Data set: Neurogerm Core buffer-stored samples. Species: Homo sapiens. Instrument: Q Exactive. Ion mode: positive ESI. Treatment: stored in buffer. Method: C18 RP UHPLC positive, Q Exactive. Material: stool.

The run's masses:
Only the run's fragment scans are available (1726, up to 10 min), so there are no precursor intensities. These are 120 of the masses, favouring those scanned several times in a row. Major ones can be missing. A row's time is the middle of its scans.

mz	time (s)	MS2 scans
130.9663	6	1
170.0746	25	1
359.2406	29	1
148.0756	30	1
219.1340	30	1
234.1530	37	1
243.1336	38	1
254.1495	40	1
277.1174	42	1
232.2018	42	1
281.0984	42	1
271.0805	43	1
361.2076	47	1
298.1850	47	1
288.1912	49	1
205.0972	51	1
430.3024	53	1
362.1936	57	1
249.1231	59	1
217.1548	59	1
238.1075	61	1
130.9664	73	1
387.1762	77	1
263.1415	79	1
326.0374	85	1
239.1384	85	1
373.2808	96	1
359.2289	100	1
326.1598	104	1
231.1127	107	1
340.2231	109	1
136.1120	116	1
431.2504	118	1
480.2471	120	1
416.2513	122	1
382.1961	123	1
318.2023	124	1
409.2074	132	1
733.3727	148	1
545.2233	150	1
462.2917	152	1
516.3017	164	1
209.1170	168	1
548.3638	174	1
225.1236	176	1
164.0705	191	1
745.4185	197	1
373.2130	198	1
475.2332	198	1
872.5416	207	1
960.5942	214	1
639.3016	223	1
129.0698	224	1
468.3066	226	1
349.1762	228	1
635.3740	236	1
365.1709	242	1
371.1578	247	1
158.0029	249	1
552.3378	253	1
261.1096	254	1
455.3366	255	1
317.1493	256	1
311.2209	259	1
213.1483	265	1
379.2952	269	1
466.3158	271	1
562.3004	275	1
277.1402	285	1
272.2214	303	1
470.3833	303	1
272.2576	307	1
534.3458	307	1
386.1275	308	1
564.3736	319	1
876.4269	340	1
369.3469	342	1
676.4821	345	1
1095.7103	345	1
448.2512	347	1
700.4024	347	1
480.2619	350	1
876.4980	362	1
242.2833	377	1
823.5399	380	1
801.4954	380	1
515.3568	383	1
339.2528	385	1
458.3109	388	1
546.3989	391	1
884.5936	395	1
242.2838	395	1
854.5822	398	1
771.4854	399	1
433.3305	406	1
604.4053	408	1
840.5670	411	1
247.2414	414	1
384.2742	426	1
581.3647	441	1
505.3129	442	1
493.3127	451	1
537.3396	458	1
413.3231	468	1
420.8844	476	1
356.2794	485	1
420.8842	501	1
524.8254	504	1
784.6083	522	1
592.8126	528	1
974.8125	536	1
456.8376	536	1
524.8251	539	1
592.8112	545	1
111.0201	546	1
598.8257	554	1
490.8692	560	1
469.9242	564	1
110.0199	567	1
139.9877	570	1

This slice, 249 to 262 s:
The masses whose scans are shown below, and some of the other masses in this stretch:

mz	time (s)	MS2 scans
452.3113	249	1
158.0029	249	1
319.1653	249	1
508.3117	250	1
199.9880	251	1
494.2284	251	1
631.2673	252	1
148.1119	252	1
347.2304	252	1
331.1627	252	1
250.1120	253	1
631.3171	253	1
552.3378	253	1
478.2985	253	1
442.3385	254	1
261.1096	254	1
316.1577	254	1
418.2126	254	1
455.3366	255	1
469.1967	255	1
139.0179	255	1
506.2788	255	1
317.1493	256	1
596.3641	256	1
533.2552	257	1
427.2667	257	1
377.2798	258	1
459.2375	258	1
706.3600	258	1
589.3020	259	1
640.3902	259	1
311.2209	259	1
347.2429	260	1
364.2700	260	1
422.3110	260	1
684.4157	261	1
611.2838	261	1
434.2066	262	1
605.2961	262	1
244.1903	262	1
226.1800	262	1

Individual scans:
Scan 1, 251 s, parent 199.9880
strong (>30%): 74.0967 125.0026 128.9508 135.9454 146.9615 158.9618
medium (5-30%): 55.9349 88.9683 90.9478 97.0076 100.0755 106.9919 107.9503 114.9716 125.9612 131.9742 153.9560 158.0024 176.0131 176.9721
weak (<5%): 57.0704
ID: Reads as iron adduct ion (FeC5H8N2O3+).

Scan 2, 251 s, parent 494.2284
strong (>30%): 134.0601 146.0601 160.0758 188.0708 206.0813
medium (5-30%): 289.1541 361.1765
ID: Ion formula probably C27H32N3O6+.
Fragment ions:
  134.0601 C8H8NO+
  146.0601 C9H8NO+
  160.0758 C10H10NO+
  188.0708 C11H10NO2+
  206.0813 C11H12NO3+
  289.1541 C16H21N2O3+
  361.1765 C19H25N2O5+

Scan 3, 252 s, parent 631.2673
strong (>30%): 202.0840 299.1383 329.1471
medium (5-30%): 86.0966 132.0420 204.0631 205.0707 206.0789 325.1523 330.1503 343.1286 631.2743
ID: Candidate ion formulas, none certain: C32H43N2O9S+ 0.20. By mass alone: 86.0966 C5H12N+.

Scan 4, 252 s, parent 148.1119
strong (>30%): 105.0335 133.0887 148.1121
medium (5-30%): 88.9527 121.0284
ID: Composition C10H14N+; not identified further.

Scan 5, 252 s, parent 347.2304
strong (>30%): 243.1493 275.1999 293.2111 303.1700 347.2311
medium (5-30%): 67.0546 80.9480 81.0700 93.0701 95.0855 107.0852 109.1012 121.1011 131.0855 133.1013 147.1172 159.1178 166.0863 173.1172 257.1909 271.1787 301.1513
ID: By mass alone: 173.1172 C9H17O3+, 147.1172 C11H15+, 133.1013 C10H13+, 131.0855 C10H11+, 121.1011 C9H13+, 109.1012 C8H13+, 107.0852 C8H11+, 95.0855 C7H11+, 93.0701 C7H9+, 81.0700 C6H9+, 67.0546 C5H7+.

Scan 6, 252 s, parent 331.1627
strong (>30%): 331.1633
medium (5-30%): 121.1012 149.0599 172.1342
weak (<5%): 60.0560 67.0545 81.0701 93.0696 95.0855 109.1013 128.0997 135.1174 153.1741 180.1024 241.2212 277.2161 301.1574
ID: By mass alone: 135.1174 C10H15+, 121.1012 C9H13+, 109.1013 C8H13+, 95.0855 C7H11+, 93.0696 C7H9+, 81.0701 C6H9+, 67.0545 C5H7+.

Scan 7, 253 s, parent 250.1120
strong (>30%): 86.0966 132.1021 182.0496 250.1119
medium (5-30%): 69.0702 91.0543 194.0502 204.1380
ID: Likely formula C11H15N5S ([M+H]+, ion C11H16N5S+). This scan alone may not settle the call.
Possible structures for C11H15N5S [M+H]+ (probability):
  0.43 N-(3-methylbut-2-enyl)-2-methylsulfanyl-7H-purin-6-amine, CSc1nc(NCC=C(C)C)c2[nH]cnc2n1
  0.57 none of these
Fragment ions:
  69.0702 C5H9+
  86.0966 C5H12N+
  91.0543 C7H7+
  182.0496 C6H8N5S+ (C5H8 lost)
  194.0502 C7H8N5S+ (C4H8 lost)
  250.1119 C11H16N5S+ precursor

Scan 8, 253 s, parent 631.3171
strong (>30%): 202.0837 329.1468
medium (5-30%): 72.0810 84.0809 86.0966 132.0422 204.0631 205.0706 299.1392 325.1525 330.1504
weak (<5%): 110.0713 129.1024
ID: By mass alone: 86.0966 C5H12N+, 84.0809 C5H10N+, 72.0810 C4H10N+. Often a marker: 86.0966 (leucine or isoleucine immonium); isomers are possible.

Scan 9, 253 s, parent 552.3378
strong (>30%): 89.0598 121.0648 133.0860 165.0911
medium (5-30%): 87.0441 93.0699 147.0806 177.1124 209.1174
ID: [M+NH4]+ of C26H46O11, probably OCCOCCOCCOCCOCCOCCOCCOCCOCCOCCOc1ccccc1.
Possible structures for C26H46O11 [M+NH4]+ (probability):
  0.74 OCCOCCOCCOCCOCCOCCOCCOCCOCCOCCOc1ccccc1
  0.26 none of these
Fragment ions:
  87.0441 C4H7O2+
  89.0598 C4H9O2+ from *CCOCCO
  93.0699 C7H9+
  121.0648 C8H9O+ from *CCOc1ccccc1
  133.0860 C6H13O3+ from *CCOCCOCCO
  147.0806 C10H11O+
  165.0911 C10H13O2+ from *CCOCCOc1ccccc1
  177.1124 C8H17O4+ from *CCOCCOCCOCCO
  209.1174 C12H17O3+ from *CCOCCOCCOc1ccccc1

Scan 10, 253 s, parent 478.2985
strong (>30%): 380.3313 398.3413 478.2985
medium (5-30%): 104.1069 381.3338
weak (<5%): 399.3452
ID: Ion formula probably C27H44NO4S+.
Fragment ions:
  104.1069 C5H14NO+
  380.3313 C27H42N+ (H2O4S lost)
  398.3413 C27H44NO+ (SO3 lost)
  478.2985 C27H44NO4S+ precursor

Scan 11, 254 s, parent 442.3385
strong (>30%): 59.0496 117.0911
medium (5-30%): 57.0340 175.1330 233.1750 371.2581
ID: [M+NH4]+ of C21H44O8, probably PPG (7), CC(O)COC(C)COC(C)COC(C)COC(C)COC(C)COC(C)CO.
Possible structures for C21H44O8 [M+NH4]+ (probability):
  0.86 PPG (7), CC(O)COC(C)COC(C)COC(C)COC(C)COC(C)COC(C)CO
  0.03 CC(O)COCC(C)OCC(C)OCC(C)OCC(C)OCC(C)OCC(C)O
  0.11 none of these
Fragment ions:
  57.0340 C3H5O+
  59.0496 C3H7O+
  117.0911 C6H13O2+
  175.1330 C9H19O3+
  233.1750 C12H25O4+

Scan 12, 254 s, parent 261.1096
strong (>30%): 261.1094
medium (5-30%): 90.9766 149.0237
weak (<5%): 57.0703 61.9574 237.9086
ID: Reads as inorganic or metal-containing ion. This scan alone may not settle the call.

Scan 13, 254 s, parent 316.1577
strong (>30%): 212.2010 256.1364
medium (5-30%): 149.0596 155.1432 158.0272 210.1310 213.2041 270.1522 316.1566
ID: Ion formula probably C15H26NO4S+. This scan alone may not settle the call.
Fragment ions:
  149.0596 C9H9O2+
  155.1432 C10H19O+
  158.0272 C6H8NO2S+
  210.1310 C12H20NS+
  212.2010 C13H26NO+
  256.1364 C13H22NO2S+ (C2H4O2 lost)
  270.1522 C14H24NO2S+ (CH2O2 lost)
  316.1566 C15H26NO4S+ precursor

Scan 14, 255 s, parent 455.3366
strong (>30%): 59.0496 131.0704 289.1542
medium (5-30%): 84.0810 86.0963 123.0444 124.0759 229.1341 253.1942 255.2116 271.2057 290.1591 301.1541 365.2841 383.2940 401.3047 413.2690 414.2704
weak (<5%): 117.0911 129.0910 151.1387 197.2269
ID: By mass alone: 131.0704 C6H11O3+, 124.0759 C7H10NO+, 123.0444 C7H7O2+, 86.0963 C5H12N+, 84.0810 C5H10N+, 59.0496 C3H7O+.

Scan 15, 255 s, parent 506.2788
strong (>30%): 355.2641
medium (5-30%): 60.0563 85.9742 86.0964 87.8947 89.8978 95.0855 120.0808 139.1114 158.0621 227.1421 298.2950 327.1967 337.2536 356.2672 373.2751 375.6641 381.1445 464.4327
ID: Ion formula probably C24H44NO8S+. This scan alone may not settle the call.

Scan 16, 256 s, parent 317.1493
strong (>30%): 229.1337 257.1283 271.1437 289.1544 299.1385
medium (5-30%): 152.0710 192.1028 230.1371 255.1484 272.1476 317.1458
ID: Likely formula C17H20N2O4 ([M+H]+, ion C17H21N2O4+). Class: Tetrapyrroles and derivatives.
Possible structures for C17H20N2O4 [M+H]+ (probability):
  0.11 CCC1=C(C)C(=O)NC1=Cc1[nH]c(C=O)c(CCC(=O)O)c1C (in silico)
  0.05 CCC1=C(C)C(=Cc2[nH]c(C=O)c(CCC(=O)O)c2C)NC1=O (in silico)
  0.84 none of these
Fragment ions:
  152.0710 C8H10NO2+
  192.1028 C11H14NO2+
  229.1337 C14H17N2O+ (C3H4O3 lost)
  255.1484 C16H19N2O+ (CH2O3 lost)
  257.1283 C15H17N2O2+ (C2H4O2 lost)
  271.1437 C16H19N2O2+ (CH2O2 lost)
  289.1544 C16H21N2O3+ (CO lost)
  299.1385 C17H19N2O3+ (H2O lost)
  317.1458 C17H21N2O4+ precursor

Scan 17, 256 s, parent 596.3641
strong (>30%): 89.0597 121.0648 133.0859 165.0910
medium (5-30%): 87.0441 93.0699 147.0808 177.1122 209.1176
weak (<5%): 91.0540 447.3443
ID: [M+NH4]+ of C28H50O12, probably OCCOCCOCCOCCOCCOCCOCCOCCOCCOCCOCCOc1ccccc1.
Possible structures for C28H50O12 [M+NH4]+ (probability):
  0.77 OCCOCCOCCOCCOCCOCCOCCOCCOCCOCCOCCOc1ccccc1
  0.23 none of these
Fragment ions:
  87.0441 C4H7O2+
  89.0597 C4H9O2+ from *CCOCCO
  91.0540 C7H7+
  93.0699 C7H9+
  121.0648 C8H9O+ from *CCOc1ccccc1
  133.0859 C6H13O3+ from *CCOCCOCCO
  147.0808 C10H11O+
  165.0910 C10H13O2+ from *CCOCCOc1ccccc1
  177.1122 C8H17O4+ from *CCOCCOCCOCCO
  209.1176 C12H17O3+ from *CCOCCOCCOc1ccccc1

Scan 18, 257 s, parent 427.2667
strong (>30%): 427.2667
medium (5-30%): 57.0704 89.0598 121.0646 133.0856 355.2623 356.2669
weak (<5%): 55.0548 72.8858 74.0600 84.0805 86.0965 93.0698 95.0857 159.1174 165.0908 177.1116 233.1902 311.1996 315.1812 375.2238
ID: By mass alone: 159.1174 C12H15+, 133.0856 C6H13O3+, 121.0646 C8H9O+, 95.0857 C7H11+, 93.0698 C7H9+, 89.0598 C4H9O2+, 86.0965 C5H12N+, 84.0805 C5H10N+, 74.0600 C3H8NO+, 57.0704 C4H9+, 55.0548 C4H7+. Often a marker: 133.0856 (polyethylene glycol unit), 89.0598 (polyethylene glycol unit), 86.0965 (leucine or isoleucine immonium); isomers are possible.

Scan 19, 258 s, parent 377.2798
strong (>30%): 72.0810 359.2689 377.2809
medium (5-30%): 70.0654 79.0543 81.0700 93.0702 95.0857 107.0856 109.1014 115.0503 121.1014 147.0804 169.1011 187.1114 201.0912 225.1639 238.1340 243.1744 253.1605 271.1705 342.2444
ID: Likely formula C22H36N2O3 ([M+H]+, ion C22H37N2O3+).
Fragment ions:
  70.0654 C4H8N+
  72.0810 C4H10N+
  79.0543 C6H7+
  81.0700 C6H9+
  93.0702 C7H9+
  95.0857 C7H11+
  107.0856 C8H11+
  109.1014 C8H13+
  115.0503 C4H7N2O2+
  121.1014 C9H13+
  147.0804 C10H11O+
  169.1011 C13H13+
  187.1114 C13H15O+
  201.0912 C13H13O2+
  243.1744 C17H23O+
  359.2689 C22H35N2O2+ (H2O lost)
  377.2809 C22H37N2O3+ precursor

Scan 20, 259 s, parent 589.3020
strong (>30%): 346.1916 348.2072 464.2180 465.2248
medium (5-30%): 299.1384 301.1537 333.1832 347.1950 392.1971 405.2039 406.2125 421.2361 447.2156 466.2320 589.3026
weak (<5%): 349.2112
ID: Likely formula C33H40N4O6 ([M+H]+, ion C33H41N4O6+).
Possible structures for C33H40N4O6 [M+H]+ (probability):
  0.10 CC=C1C(=CC2=NC(=Cc3[nH]c(CC4NC(=O)C(CC)=C4C)c(C)c3CCC(=O)O)C(CCC(=O)O)=C2C)NC(=O)C1C (in silico)
  0.90 none of these
Fragment ions:
  299.1384 C17H19N2O3+
  301.1537 C17H21N2O3+
  333.1832 C21H23N3O+•
  346.1916 C22H24N3O+
  348.2072 C22H26N3O+
  392.1971 C23H26N3O3+
  406.2125 C24H28N3O3+
  447.2156 C28H31O5+
  464.2180 C26H30N3O5+
  465.2248 C26H31N3O5+•
  466.2320 C26H32N3O5+
  589.3026 C33H41N4O6+ precursor

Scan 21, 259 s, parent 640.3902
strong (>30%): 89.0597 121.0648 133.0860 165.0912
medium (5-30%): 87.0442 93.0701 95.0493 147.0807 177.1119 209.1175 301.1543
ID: [M+NH4]+ of C30H54O13, probably OCCOCCOCCOCCOCCOCCOCCOCCOCCOCCOCCOCCOc1ccccc1. Class: Phenol ethers.
Possible structures for C30H54O13 [M+NH4]+ (probability):
  0.75 OCCOCCOCCOCCOCCOCCOCCOCCOCCOCCOCCOCCOc1ccccc1
  0.25 none of these
Fragment ions:
  87.0442 C4H7O2+
  89.0597 C4H9O2+ from *CCOCCO
  93.0701 C7H9+
  95.0493 C6H7O+ from *Oc1ccccc1
  121.0648 C8H9O+ from *CCOc1ccccc1
  133.0860 C6H13O3+ from *CCOCCOCCO
  147.0807 C10H11O+
  165.0912 C10H13O2+ from *CCOCCOc1ccccc1
  177.1119 C8H17O4+ from *CCOCCOCCOCCO
  209.1175 C12H17O3+ from *CCOCCOCCOc1ccccc1

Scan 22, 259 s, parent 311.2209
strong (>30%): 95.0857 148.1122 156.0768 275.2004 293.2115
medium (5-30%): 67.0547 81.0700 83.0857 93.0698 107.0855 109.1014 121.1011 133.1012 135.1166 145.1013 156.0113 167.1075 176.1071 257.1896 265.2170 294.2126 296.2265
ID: Likely formula C18H30O4 ([M+H]+, ion C18H31O4+).
Fragment ions:
  67.0547 C5H7+
  81.0700 C6H9+
  83.0857 C6H11+
  93.0698 C7H9+
  95.0857 C7H11+
  107.0855 C8H11+
  109.1014 C8H13+
  121.1011 C9H13+
  133.1012 C10H13+
  135.1166 C10H15+
  145.1013 C11H13+
  167.1075 C10H15O2+
  257.1896 C18H25O+ (3 H2O lost)
  265.2170 C17H29O2+ (CH2O2 lost)
  275.2004 C18H27O2+ (2 H2O lost)
  293.2115 C18H29O3+ (H2O lost)

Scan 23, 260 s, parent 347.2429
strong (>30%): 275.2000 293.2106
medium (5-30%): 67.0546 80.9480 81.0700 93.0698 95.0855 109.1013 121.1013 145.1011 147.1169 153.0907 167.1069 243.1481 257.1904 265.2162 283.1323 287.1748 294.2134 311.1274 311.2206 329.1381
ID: Likely formula C18H34O6 ([M+H]+, ion C18H35O6+).
Fragment ions:
  67.0546 C5H7+
  81.0700 C6H9+
  93.0698 C7H9+
  95.0855 C7H11+
  109.1013 C8H13+
  121.1013 C9H13+
  145.1011 C11H13+
  147.1169 C11H15+
  153.0907 C9H13O2+
  167.1069 C10H15O2+
  257.1904 C18H25O+
  265.2162 C17H29O2+
  275.2000 C18H27O2+
  293.2106 C18H29O3+ (3 H2O lost)
  311.2206 C18H31O4+ (2 H2O lost)

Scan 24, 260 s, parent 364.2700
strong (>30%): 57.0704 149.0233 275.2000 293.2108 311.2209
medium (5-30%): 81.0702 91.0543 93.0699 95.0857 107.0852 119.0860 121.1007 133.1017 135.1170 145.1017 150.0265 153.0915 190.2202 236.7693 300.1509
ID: Elutes with scan 23, and the two masses fit one molecule, C18H34O6, as [M+H]+ there and [M+NH4]+ here. So this ion is probably C18H38NO6+.
Possible structures for C18H34O6 [M+NH4]+ (probability):
  0.23 Phloionic acid, O=C(O)CCCCCCCC(O)C(O)CCCCCCCC(=O)O
  0.05 CCCCCC(O)C(O)C1OC1C(O)CCCCCCCC(=O)O
  0.72 none of these
Fragment ions:
  57.0704 C4H9+
  81.0702 C6H9+
  91.0543 C7H7+
  93.0699 C7H9+
  95.0857 C7H11+
  107.0852 C8H11+
  119.0860 C9H11+
  121.1007 C9H13+
  133.1017 C10H13+
  135.1170 C10H15+
  145.1017 C11H13+
  153.0915 C9H13O2+
  275.2000 C18H27O2+
  293.2108 C18H29O3+
  311.2209 C18H31O4+ (2 H2O + NH3 lost)

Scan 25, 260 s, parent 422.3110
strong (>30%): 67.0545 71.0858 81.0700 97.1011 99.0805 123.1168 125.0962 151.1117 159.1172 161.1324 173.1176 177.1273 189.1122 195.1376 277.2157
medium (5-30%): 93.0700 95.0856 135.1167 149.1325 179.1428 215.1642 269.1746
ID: Likely the lipid MG 18:1;O3 (C21H40O7, [M+NH4]+).
Fragment ions:
  67.0545 C5H7+
  71.0858 C5H11+
  81.0700 C6H9+
  93.0700 C7H9+
  95.0856 C7H11+
  97.1011 C7H13+
  99.0805 C6H11O+
  123.1168 C9H15+
  125.0962 C8H13O+
  135.1167 C10H15+
  149.1325 C11H17+
  151.1117 C10H15O+
  159.1172 C12H15+
  161.1324 C12H17+
  173.1176 C9H17O3+
  177.1273 C12H17O+
  179.1428 C12H19O+
  189.1122 C9H17O4+
  195.1376 C12H19O2+
  215.1642 C12H23O3+
  277.2157 C18H29O2+

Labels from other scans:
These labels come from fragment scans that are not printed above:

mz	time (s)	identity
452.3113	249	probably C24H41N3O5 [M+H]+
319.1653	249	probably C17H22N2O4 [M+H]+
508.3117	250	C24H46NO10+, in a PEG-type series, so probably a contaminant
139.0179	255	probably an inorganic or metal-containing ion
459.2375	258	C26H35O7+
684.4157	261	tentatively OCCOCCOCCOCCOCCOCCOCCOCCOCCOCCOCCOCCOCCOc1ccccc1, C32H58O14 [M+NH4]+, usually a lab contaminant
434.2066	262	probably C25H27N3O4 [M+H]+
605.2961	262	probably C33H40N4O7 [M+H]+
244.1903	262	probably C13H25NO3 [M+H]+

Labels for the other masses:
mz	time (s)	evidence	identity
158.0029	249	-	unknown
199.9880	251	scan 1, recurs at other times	probably an iron adduct ion (perhaps background, or a peak's tail)
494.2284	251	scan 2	tentatively C27H32N3O6+
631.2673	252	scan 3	unknown
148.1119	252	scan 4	C10H14N+
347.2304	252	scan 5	unknown
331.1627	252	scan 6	unknown
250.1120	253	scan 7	probably C11H15N5S [M+H]+
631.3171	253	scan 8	unknown
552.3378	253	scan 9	likely OCCOCCOCCOCCOCCOCCOCCOCCOCCOCCOc1ccccc1, C26H46O11 [M+NH4]+, usually a lab contaminant
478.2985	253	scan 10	tentatively C27H44NO4S+
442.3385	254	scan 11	likely PPG (7), C21H44O8 [M+NH4]+, usually a lab contaminant
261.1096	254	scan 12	probably an inorganic or metal-containing ion
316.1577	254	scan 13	tentatively C15H26NO4S+
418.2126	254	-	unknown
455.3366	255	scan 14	unknown
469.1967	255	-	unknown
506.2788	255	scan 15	tentatively C24H44NO8S+
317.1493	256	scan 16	probably C17H20N2O4 [M+H]+
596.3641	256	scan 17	likely OCCOCCOCCOCCOCCOCCOCCOCCOCCOCCOCCOc1ccccc1, C28H50O12 [M+NH4]+, usually a lab contaminant
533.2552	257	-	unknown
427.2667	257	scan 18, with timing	probably [M+Na]+ of the molecule that gives 422.3110 (likely MG 18:1;O3)
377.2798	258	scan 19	probably C22H36N2O3 [M+H]+
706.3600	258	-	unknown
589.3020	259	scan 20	probably C33H40N4O6 [M+H]+
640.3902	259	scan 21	likely OCCOCCOCCOCCOCCOCCOCCOCCOCCOCCOCCOCCOc1ccccc1, C30H54O13 [M+NH4]+, usually a lab contaminant
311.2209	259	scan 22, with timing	probably [M+H-2H2O]+ of the molecule that gives 347.2429 (C18H34O6)
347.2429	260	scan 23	probably C18H34O6 [M+H]+
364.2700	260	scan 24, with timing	probably [M+NH4]+ of the molecule that gives 347.2429 (C18H34O6)
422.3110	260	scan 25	likely MG 18:1;O3, C21H40O7 [M+NH4]+
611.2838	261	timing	probably [M+Na]+ of the molecule that gives 589.3020 (C33H40N4O6)
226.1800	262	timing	probably [M+H-H2O]+ of the molecule that gives 244.1903 (C13H25NO3)

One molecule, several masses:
- At 259 s, 2 masses probably come from one molecule, C33H40N4O6: 589.3020 [M+H]+ and 611.2838 [M+Na]+.
- At 260 s, 3 masses probably come from one molecule, C18H34O6: 347.2429 [M+H]+, 364.2700 [M+NH4]+ and 311.2209 [M+H-2H2O]+.
- At 260 s, 2 masses probably come from one molecule, likely MG 18:1;O3 (C21H40O7): 422.3110 [M+NH4]+ and 427.2667 [M+Na]+.
- At 262 s, 2 masses probably come from one molecule, C13H25NO3: 244.1903 [M+H]+ and 226.1800 [M+H-H2O]+.